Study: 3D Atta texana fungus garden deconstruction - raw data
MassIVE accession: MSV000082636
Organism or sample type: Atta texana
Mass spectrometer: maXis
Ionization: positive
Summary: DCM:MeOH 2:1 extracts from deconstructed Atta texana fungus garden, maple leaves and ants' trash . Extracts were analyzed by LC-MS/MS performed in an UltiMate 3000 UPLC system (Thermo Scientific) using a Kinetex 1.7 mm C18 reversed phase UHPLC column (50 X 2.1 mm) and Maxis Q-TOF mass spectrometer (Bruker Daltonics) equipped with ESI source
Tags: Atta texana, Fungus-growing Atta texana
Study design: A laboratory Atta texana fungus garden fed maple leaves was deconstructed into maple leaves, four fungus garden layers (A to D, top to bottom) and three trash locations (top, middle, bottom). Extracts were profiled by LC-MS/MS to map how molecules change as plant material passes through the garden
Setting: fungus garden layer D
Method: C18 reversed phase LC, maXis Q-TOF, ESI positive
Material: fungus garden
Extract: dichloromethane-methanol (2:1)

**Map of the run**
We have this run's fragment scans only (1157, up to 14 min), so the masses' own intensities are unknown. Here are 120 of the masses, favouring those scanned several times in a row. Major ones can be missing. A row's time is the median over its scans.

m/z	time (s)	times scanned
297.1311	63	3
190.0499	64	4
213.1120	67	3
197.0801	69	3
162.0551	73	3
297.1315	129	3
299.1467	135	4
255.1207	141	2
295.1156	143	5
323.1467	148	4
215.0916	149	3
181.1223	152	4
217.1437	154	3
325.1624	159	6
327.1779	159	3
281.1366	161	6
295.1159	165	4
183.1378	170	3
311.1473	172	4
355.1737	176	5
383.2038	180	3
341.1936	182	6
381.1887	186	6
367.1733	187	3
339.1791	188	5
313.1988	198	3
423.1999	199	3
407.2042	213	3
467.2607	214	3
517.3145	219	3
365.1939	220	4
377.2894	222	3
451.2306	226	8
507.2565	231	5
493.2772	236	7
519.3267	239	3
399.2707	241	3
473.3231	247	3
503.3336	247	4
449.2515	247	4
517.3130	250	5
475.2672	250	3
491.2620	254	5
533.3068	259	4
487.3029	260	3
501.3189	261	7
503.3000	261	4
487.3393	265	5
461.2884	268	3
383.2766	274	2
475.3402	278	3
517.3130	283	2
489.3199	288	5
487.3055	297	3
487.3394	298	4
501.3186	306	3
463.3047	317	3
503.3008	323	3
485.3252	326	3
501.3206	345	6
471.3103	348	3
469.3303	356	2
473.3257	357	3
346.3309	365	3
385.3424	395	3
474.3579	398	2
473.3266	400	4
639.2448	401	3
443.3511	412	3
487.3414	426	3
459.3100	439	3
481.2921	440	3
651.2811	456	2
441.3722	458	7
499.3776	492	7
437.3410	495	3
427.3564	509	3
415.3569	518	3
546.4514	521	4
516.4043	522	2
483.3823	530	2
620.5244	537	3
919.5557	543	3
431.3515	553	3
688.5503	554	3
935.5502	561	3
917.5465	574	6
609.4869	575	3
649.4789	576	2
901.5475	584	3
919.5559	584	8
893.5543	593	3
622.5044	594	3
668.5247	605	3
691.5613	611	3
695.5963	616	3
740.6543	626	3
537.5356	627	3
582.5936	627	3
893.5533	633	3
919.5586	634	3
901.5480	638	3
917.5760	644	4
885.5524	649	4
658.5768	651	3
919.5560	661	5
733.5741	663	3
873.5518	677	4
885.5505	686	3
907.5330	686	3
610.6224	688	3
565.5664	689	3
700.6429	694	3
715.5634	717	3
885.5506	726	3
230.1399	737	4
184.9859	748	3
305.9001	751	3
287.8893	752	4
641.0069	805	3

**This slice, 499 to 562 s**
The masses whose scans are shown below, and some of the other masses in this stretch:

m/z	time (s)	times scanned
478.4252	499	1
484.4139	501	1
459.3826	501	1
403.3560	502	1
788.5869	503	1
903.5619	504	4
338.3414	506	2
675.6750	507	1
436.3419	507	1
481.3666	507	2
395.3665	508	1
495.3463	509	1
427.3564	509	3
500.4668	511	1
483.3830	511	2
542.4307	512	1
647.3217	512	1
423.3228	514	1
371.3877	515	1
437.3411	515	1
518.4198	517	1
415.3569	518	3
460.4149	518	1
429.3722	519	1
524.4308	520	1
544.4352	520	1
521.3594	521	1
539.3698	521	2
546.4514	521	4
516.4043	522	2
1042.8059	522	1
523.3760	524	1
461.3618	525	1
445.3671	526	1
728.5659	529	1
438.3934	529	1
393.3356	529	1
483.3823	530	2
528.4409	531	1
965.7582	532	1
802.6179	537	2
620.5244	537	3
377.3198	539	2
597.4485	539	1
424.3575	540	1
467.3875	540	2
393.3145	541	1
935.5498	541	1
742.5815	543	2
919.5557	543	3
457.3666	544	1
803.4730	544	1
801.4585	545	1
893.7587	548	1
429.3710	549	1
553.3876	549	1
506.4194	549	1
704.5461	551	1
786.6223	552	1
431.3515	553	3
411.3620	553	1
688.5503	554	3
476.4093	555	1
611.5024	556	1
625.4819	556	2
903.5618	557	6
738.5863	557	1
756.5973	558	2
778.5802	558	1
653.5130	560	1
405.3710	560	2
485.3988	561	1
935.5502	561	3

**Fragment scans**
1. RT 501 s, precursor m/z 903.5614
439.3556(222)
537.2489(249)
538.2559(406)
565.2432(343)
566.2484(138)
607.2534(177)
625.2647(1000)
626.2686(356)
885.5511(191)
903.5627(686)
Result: C55H75N4O7+; most likely C55H74N4O7 as [M+H]+. No structure assigned. This scan alone may not settle the call.
Peak assignments:
  439.3556 = C30H47O2+
  537.2489 = C32H33N4O4+
  565.2432 = C33H33N4O5+
  607.2534 = C35H35N4O6+
  625.2647 = C35H37N4O7+
  885.5511 = C55H73N4O6+ (H2O lost)
  903.5627 = C55H75N4O7+ precursor

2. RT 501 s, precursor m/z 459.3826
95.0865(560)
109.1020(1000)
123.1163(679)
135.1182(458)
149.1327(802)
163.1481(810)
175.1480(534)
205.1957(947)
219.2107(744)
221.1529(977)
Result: C30H51O3+; most likely C30H50O3 as [M+H]+. No structure assigned.
Peak assignments:
  109.1020 = C8H13+
  123.1163 = C9H15+
  149.1327 = C11H17+
  163.1481 = C12H19+
  175.1480 = C13H19+
  205.1957 = C15H25+
  219.2107 = C16H27+
  221.1529 = C14H21O2+

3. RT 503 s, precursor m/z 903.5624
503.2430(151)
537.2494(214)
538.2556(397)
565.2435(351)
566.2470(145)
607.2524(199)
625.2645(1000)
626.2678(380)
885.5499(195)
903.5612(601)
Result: Tentatively C=Cc1c(C)c2cc3nc(c4c5nc(cc6[nH]c(cc1[nH]2)c(C)c6CC)C(C)=C5C(=O)OC4(O)C(=O)OC)C(CCC(=O)OCC=C(C)CCCC(C)CCCC(C)CCCC(C)C)C3C or a related isomer (C55H74N4O7, [M+H]+). This scan alone may not settle the call.
Peak assignments:
  537.2494 = C32H33N4O4+
  565.2435 = C33H33N4O5+
  607.2524 = C35H35N4O6+
  625.2645 = C35H37N4O7+
  885.5499 = C55H73N4O6+ (H2O lost)
  903.5612 = C55H75N4O7+ precursor

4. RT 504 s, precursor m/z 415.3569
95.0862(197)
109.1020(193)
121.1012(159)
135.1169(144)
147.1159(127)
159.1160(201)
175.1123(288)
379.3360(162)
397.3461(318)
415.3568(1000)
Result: C28H47O2+; most likely C28H46O2 as [M+H]+. No structure assigned. Likely class: Steroids and steroid derivatives.
Peak assignments:
  95.0862 = C7H11+
  109.1020 = C8H13+
  159.1160 = C12H15+
  175.1123 = C12H15O+
  379.3360 = C28H43+ (2 H2O lost)
  397.3461 = C28H45O+ (H2O lost)
  415.3568 = C28H47O2+ precursor
Candidates for C28H46O2 [M+H]+, with the chance of each:
  CC(C)C(C)CCC(C)C1CCC2C3C(C=O)=C4CC(O)CCC4(C)C3CCC12C (0.17)
  7-Ketocampesterol, CC(C)C(C)CCC(C)C1CCC2C3C(=O)C=C4CC(O)CCC4(C)C3CCC12C (0.12)
  CCC(CCCC1CCC2C3C(=O)C=C4CC(O)CCC4(C)C3CCC12C)C(C)C (0.03)
  not listed (0.68)

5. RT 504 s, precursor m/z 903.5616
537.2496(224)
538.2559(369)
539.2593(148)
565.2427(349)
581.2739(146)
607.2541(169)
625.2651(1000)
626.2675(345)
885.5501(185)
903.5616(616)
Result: Tentatively C=Cc1c(C)c2cc3nc(c4c5nc(cc6[nH]c(cc1[nH]2)c(C)c6CC)C(C)=C5C(=O)OC4(O)C(=O)OC)C(CCC(=O)OCC=C(C)CCCC(C)CCCC(C)CCCC(C)C)C3C or a related isomer (C55H74N4O7, [M+H]+). This scan alone may not settle the call.
Peak assignments:
  537.2496 = C32H33N4O4+
  565.2427 = C33H33N4O5+
  581.2739 = C34H37N4O5+
  607.2541 = C35H35N4O6+
  625.2651 = C35H37N4O7+
  885.5501 = C55H73N4O6+ (H2O lost)
  903.5616 = C55H75N4O7+ precursor

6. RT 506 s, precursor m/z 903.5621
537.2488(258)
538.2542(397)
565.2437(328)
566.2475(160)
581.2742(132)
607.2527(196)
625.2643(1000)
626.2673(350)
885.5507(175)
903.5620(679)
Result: Tentatively C=Cc1c(C)c2cc3nc(c4c5nc(cc6[nH]c(cc1[nH]2)c(C)c6CC)C(C)=C5C(=O)OC4(O)C(=O)OC)C(CCC(=O)OCC=C(C)CCCC(C)CCCC(C)CCCC(C)C)C3C or a related isomer (C55H74N4O7, [M+H]+). This scan alone may not settle the call.
Peak assignments:
  537.2488 = C32H33N4O4+
  538.2542 = C29H36N3O7+
  565.2437 = C33H33N4O5+
  581.2742 = C34H37N4O5+
  607.2527 = C35H35N4O6+
  625.2643 = C35H37N4O7+
  885.5507 = C55H73N4O6+ (H2O lost)
  903.5620 = C55H75N4O7+ precursor

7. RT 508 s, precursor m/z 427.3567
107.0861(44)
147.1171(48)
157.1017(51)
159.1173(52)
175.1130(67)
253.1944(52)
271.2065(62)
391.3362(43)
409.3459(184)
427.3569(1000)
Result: C29H47O2+; most likely C29H46O2 as [M+H]+. No structure assigned. Likely class: Steroids and steroid derivatives.
Peak assignments:
  107.0861 = C8H11+
  157.1017 = C12H13+
  159.1173 = C12H15+
  253.1944 = C19H25+
  271.2065 = C19H27O+
  391.3362 = C29H43+ (2 H2O lost)
  409.3459 = C29H45O+ (H2O lost)
  427.3569 = C29H47O2+ precursor

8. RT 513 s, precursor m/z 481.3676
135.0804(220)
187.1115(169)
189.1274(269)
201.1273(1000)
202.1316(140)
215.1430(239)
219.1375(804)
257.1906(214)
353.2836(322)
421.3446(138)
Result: Tentative composition C32H49O3+.
Peak assignments:
  135.0804 = C9H11O+
  187.1115 = C13H15O+
  189.1274 = C13H17O+
  201.1273 = C14H17O+
  215.1430 = C15H19O+
  219.1375 = C14H19O2+
  257.1906 = C18H25O+
  353.2836 = C25H37O+
  421.3446 = C30H45O+ (C2H4O2 lost)

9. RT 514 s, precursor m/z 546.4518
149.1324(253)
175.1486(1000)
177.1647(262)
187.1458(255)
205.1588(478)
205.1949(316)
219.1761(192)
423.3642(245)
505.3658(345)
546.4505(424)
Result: Ion formula C34H60NO4+; adduct and structure open. This scan alone may not settle the call.

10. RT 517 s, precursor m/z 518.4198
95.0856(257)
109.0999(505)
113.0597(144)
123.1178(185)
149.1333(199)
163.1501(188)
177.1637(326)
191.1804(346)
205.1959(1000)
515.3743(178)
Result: Ion formula C32H56NO4+; adduct and structure open.
Peak assignments:
  95.0856 = C7H11+
  113.0597 = C6H9O2+
  177.1637 = C13H21+
  205.1959 = C15H25+

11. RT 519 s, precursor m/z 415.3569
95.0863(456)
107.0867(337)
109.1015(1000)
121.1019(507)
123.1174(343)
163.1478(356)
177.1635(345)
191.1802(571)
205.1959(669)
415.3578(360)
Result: C28H47O2+; most likely C28H46O2 as [M+H]+. No structure assigned.
Peak assignments:
  95.0863 = C7H11+
  109.1015 = C8H13+
  123.1174 = C9H15+
  163.1478 = C12H19+
  177.1635 = C13H21+
  191.1802 = C14H23+
  205.1959 = C15H25+
  415.3578 = C28H47O2+ precursor

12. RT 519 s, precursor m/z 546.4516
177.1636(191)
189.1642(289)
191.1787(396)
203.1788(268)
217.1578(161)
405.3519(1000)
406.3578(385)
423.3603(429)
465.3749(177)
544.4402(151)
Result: C34H60NO4+; most likely C34H56O4 as [M+NH4]+. No structure assigned.

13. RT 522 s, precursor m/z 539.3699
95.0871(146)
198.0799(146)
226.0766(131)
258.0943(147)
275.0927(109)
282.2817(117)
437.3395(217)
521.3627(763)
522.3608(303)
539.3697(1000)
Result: Tentative composition C32H52NaO5+.

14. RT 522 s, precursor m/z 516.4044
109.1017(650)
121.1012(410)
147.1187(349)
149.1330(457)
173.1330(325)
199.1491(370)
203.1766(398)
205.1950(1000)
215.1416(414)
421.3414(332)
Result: Tentative composition C32H54NO4+. This scan alone may not settle the call.
Peak assignments:
  109.1017 = C8H13+
  149.1330 = C11H17+
  173.1330 = C13H17+
  205.1950 = C15H25+
Candidates for C32H50O4 [M+NH4]+, with the chance of each:
  CC(=O)OC1CCC2(C)C(CCC3(C)C2CC=C2C4CC(C)(C)CCC4(C)CCC23C)C1(C)C(=O)O (0.07)
  CC(=O)OC1CCC2(C)C(CCC3(C)C2CC=C2C4CC(C)(C)CCC4(C)CCC23C(=O)O)C1(C)C (0.03)
  CCOC(=O)C12CCC(C)(C)CC1C1=CCC3C4(C)CCC(=O)C(C)(CO)C4CCC3(C)C1(C)CC2 (0.03)
  not listed (0.87)

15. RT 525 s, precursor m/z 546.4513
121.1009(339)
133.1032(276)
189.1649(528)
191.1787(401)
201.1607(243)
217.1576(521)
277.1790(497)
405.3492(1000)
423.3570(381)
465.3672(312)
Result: Ion formula C34H60NO4+; adduct and structure open. Some main peaks are unassigned, so the spectrum may be mixed.

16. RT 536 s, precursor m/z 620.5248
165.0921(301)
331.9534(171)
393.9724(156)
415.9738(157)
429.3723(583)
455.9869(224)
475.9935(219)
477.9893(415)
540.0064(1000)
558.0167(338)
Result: Tentative composition C38H70NO5+. Some main peaks are unassigned, so the spectrum may be mixed.

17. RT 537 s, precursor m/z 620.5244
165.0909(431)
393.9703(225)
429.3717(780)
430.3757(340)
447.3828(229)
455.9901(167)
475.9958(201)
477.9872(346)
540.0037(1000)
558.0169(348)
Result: Tentative composition C38H70NO5+. Some main peaks are unassigned, so the spectrum may be mixed.

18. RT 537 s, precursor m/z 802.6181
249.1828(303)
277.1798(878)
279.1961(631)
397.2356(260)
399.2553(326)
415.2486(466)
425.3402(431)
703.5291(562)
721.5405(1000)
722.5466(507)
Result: Tentative composition C48H84NO8+.
Peak assignments:
  277.1798 = C17H25O3+
  279.1961 = C17H27O3+
  397.2356 = C25H33O4+
  399.2553 = C28H33NO+•
  415.2486 = C25H35O5+
  425.3402 = C29H45O2+
  703.5291 = C46H71O5+
  721.5405 = C46H73O6+
  722.5466 = C46H74O6+•

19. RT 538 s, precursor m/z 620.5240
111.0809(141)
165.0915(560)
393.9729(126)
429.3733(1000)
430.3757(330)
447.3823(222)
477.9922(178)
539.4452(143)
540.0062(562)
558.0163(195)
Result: C38H70NO5+; most likely C38H66O5 as [M+NH4]+. No structure assigned.
Peak assignments:
  111.0809 = C7H11O+
  165.0915 = C10H13O2+
  429.3733 = C29H49O2+
  447.3823 = C29H51O3+
  539.4452 = C36H59O3+

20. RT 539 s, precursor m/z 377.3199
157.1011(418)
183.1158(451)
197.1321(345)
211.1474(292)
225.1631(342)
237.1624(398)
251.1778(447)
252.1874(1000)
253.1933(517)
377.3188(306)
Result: Tentative composition C28H41+.
Peak assignments:
  157.1011 = C12H13+
  183.1158 = C14H15+
  197.1321 = C15H17+
  211.1474 = C16H19+
  225.1631 = C17H21+
  237.1624 = C18H21+
  252.1874 = C19H24+•
  377.3188 = C28H41+ precursor
Candidates, with the chance of each:
  CC(C)C(C)C=CC(C)C1CC=C2C3=C(CCC21C)C1(C)CCC(O)CC1=CC3 as [M+H-H2O]+ (0.08)
  CC(C)C(C)C=CC(C)C1CCC2C3=CC=C4C=CCCC4(C)C3=CCC21C as [M+H]+ (0.07)
  not listed (0.85)

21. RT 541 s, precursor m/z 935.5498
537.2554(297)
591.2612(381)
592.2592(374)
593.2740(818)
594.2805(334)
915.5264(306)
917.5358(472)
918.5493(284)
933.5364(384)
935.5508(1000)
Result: Unassigned.

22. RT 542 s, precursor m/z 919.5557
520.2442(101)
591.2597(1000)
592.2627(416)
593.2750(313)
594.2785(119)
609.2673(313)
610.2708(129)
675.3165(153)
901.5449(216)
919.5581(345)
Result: Tentative composition C55H75N4O8+.
Peak assignments:
  520.2442 = C29H34N3O6+
  591.2597 = C35H35N4O5+
  593.2750 = C35H37N4O5+
  609.2673 = C35H37N4O6+
  675.3165 = C40H43N4O6+
  901.5449 = C55H73N4O7+ (H2O lost)
  919.5581 = C55H75N4O8+ precursor

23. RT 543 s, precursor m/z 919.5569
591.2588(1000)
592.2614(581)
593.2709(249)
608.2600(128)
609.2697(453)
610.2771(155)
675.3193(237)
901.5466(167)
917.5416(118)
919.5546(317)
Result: Tentative composition C55H75N4O8+.
Peak assignments:
  591.2588 = C35H35N4O5+
  593.2709 = C32H39N3O8+•
  608.2600 = C35H36N4O6+•
  609.2697 = C35H37N4O6+
  610.2771 = C37H40NO7+
  675.3193 = C40H43N4O6+
  901.5466 = C55H73N4O7+ (H2O lost)
  919.5546 = C55H75N4O8+ precursor

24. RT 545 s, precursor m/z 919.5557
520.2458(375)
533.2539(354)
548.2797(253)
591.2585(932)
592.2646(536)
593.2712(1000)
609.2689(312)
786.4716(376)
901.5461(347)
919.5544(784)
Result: C55H75N4O8+; most likely C55H74N4O8 as [M+H]+. No structure assigned.
Peak assignments:
  548.2797 = C36H38NO4+
  591.2585 = C35H35N4O5+
  592.2646 = C32H38N3O8+
  593.2712 = C32H39N3O8+•
  609.2689 = C35H37N4O6+
  901.5461 = C55H73N4O7+ (H2O lost)
  919.5544 = C55H75N4O8+ precursor

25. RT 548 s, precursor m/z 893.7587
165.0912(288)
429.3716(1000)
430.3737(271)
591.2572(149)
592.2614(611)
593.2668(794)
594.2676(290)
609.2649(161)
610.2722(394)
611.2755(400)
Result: Ion formula C58H101O6+; adduct and structure open. This scan alone may not settle the call. Some main peaks are unassigned, so the spectrum may be mixed.

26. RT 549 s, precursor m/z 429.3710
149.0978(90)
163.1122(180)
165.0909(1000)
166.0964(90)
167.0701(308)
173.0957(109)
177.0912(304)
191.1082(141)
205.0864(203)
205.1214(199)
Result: Ion formula C29H49O2+; adduct and structure open. Likely class: Prenol lipids. This scan alone may not settle the call.
Peak assignments:
  163.1122 = C11H15O+
  165.0909 = C10H13O2+
  173.0957 = C12H13O+
  177.0912 = C11H13O2+
  205.1214 = C13H17O2+

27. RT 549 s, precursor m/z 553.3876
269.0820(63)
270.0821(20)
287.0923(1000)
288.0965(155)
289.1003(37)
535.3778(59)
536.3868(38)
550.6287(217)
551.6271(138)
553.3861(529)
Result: C35H53O5+; most likely C35H52O5 as [M+H]+. No structure assigned. Likely class: Prenol lipids.
Peak assignments:
  287.0923 = C16H15O5+
  535.3778 = C35H51O4+ (H2O lost)
  553.3861 = C35H53O5+ precursor

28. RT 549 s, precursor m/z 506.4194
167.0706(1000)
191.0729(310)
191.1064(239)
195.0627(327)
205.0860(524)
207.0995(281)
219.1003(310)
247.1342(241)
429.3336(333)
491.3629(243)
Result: Tentative composition C31H56NO4+.

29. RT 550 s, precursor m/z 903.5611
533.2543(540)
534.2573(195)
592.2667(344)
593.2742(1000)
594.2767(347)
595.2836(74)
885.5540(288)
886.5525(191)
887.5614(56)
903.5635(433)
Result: Tentative composition C55H75N4O7+.
Peak assignments:
  592.2667 = C37H38NO6+
  593.2742 = C35H37N4O5+
  885.5540 = C55H73N4O6+ (H2O lost)
  903.5635 = C55H75N4O7+ precursor

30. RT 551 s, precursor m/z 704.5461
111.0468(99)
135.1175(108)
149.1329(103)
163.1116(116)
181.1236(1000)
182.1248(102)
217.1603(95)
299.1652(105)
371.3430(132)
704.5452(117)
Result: Low-mass fragments fit 163.1116 C11H15O+, 149.1329 C11H17+.

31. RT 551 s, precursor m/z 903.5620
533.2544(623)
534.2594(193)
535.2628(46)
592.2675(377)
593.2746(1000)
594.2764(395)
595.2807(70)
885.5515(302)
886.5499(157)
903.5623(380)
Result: Tentative composition C55H75N4O7+.
Peak assignments:
  592.2675 = C37H38NO6+
  593.2746 = C35H37N4O5+
  885.5515 = C55H73N4O6+ (H2O lost)
  903.5623 = C55H75N4O7+ precursor

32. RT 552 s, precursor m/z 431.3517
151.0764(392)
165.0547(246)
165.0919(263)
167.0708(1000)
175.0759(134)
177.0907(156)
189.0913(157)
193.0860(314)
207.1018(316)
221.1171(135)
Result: C28H47O3+; most likely C28H46O3 as [M+H]+. No structure assigned.
Peak assignments:
  165.0547 = C9H9O3+
  167.0708 = C9H11O3+
  175.0759 = C11H11O2+
  177.0907 = C11H13O2+
  189.0913 = C12H13O2+
  193.0860 = C11H13O3+
  207.1018 = C12H15O3+
  221.1171 = C13H17O3+
Candidates for C28H46O3 [M+H]+, with the chance of each:
  CC1=C(C)C2=C(CCC(C)(CCCC(C)CCCC(C)CCCC(C)C)O2)C(=O)C1=O (0.11)
  CC(=CCC1=C(O)C(C)=C(C)C(=O)C1=O)CCCC(C)CCCC(C)CCCC(C)C (0.06)
  Cc1c(O)cc2c(c1C)OC(C)(CCCC(C)CCCC(C)CCCC(C)C)CC2=O (0.05)
  Cc1c(O)cc2c(c1C=O)OC(C)(CCCC(C)CCCC(C)CCCC(C)C)CC2 (0.03)
  not listed (0.75)

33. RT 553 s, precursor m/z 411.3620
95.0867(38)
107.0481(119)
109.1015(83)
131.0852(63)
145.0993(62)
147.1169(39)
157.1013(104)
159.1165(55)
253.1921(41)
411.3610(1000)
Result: Tentative composition C29H47O+.

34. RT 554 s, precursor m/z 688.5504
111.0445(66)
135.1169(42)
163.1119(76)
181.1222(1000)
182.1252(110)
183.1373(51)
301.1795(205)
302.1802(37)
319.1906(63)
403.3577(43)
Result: Tentative composition C42H74NO6+. This scan alone may not settle the call.
Peak assignments:
  111.0445 = C6H7O2+
  163.1119 = C11H15O+
  181.1222 = C11H17O2+
  183.1373 = C11H19O2+
  301.1795 = C19H25O3+
  319.1906 = C19H27O4+
  403.3577 = C27H47O2+

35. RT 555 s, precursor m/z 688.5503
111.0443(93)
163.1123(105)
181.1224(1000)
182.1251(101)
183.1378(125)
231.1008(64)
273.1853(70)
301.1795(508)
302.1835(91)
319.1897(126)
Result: Tentative composition C42H74NO6+. This scan alone may not settle the call.
Peak assignments:
  111.0443 = C6H7O2+
  163.1123 = C11H15O+
  181.1224 = C11H17O2+
  183.1378 = C11H19O2+
  231.1008 = C14H15O3+
  273.1853 = C18H25O2+
  301.1795 = C19H25O3+
  319.1897 = C19H27O4+

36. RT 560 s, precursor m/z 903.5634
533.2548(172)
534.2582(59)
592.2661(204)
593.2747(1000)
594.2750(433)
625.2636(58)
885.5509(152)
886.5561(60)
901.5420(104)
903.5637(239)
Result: Tentative composition C55H75N4O7+.
Peak assignments:
  592.2661 = C37H38NO6+
  593.2747 = C35H37N4O5+
  594.2750 = C36H38N2O6+•
  625.2636 = C35H37N4O7+
  885.5509 = C55H73N4O6+ (H2O lost)
  903.5637 = C55H75N4O7+ precursor

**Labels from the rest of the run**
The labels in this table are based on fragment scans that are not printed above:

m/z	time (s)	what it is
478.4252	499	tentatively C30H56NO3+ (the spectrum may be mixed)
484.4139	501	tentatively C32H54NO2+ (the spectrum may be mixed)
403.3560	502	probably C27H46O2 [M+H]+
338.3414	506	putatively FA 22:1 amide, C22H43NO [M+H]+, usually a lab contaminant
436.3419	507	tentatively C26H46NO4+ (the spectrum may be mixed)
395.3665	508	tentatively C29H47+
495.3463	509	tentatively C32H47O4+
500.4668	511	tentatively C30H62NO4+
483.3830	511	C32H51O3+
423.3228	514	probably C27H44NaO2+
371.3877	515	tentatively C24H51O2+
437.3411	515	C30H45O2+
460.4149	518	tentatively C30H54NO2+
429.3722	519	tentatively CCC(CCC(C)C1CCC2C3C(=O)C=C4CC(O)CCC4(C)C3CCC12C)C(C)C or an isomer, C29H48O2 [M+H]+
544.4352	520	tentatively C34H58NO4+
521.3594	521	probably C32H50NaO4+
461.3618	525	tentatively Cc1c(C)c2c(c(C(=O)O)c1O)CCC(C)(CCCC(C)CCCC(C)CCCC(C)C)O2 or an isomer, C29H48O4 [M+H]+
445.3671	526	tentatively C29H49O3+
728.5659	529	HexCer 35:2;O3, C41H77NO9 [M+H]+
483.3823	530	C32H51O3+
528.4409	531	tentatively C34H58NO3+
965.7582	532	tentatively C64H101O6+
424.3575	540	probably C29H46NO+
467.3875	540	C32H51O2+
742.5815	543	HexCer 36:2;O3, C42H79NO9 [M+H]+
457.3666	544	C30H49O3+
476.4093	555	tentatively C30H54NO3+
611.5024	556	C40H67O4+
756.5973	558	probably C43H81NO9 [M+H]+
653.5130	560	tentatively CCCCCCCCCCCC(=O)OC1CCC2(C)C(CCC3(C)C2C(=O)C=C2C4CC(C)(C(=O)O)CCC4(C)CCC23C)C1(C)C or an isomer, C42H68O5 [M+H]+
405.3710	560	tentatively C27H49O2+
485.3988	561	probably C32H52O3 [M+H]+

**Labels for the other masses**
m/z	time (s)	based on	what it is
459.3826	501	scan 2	probably C30H50O3 [M+H]+
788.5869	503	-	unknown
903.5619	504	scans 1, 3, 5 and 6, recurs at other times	tentatively C=Cc1c(C)c2cc3nc(c4c5nc(cc6[nH]c(cc1[nH]2)c(C)c6CC)C(C)=C5C(=O)OC4(O)C(=O)OC)C(CCC(=O)OCC=C(C)CCCC(C)CCCC(C)CCCC(C)C)C3C or an isomer, C55H74N4O7 [M+H]+ (perhaps background, or a peak's tail)
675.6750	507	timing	probably [2M+H]+ of the molecule that gives 338.3414 (putatively FA 22:1 amide), usually a lab contaminant
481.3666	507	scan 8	tentatively C32H49O3+
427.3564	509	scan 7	probably C29H46O2 [M+H]+
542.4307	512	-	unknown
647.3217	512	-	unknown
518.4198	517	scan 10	C32H56NO4+
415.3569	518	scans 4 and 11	probably C28H46O2 [M+H]+
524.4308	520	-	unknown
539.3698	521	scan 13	tentatively C32H52NaO5+
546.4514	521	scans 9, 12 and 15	probably C34H56O4 [M+NH4]+
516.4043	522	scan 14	tentatively C32H54NO4+
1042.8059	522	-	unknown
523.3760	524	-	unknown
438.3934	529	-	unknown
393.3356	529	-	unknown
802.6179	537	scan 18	tentatively C48H84NO8+
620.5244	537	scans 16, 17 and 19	probably C38H66O5 [M+NH4]+
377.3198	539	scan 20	tentatively C28H41+
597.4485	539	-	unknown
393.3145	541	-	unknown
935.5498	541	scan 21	unknown
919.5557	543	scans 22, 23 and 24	probably C55H74N4O8 [M+H]+
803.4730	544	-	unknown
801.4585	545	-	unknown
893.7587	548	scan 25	probably C58H101O6+ (the spectrum may be mixed)
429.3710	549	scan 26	probably C29H49O2+
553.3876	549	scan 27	probably C35H52O5 [M+H]+
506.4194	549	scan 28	tentatively C31H56NO4+
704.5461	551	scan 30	unknown
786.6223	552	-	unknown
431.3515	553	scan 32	probably C28H46O3 [M+H]+
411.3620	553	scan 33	tentatively C29H47O+
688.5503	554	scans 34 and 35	tentatively C42H74NO6+
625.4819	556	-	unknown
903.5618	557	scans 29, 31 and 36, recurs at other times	tentatively C55H75N4O7+ (perhaps background, or a peak's tail)
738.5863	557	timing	probably [M+H-H2O]+ of the molecule that gives 756.5973 (C43H81NO9)
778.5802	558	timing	probably [M+Na]+ of the molecule that gives 756.5973 (C43H81NO9)
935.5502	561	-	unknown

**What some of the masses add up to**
- At 506 s, 2 masses probably come from one molecule, putatively FA 22:1 amide (C22H43NO), usually a lab contaminant: 338.3414 [M+H]+ and 675.6750 [2M+H]+.
- At 558 s, 3 masses probably come from one molecule, C43H81NO9: 756.5973 [M+H]+, 778.5802 [M+Na]+ and 738.5863 [M+H-H2O]+.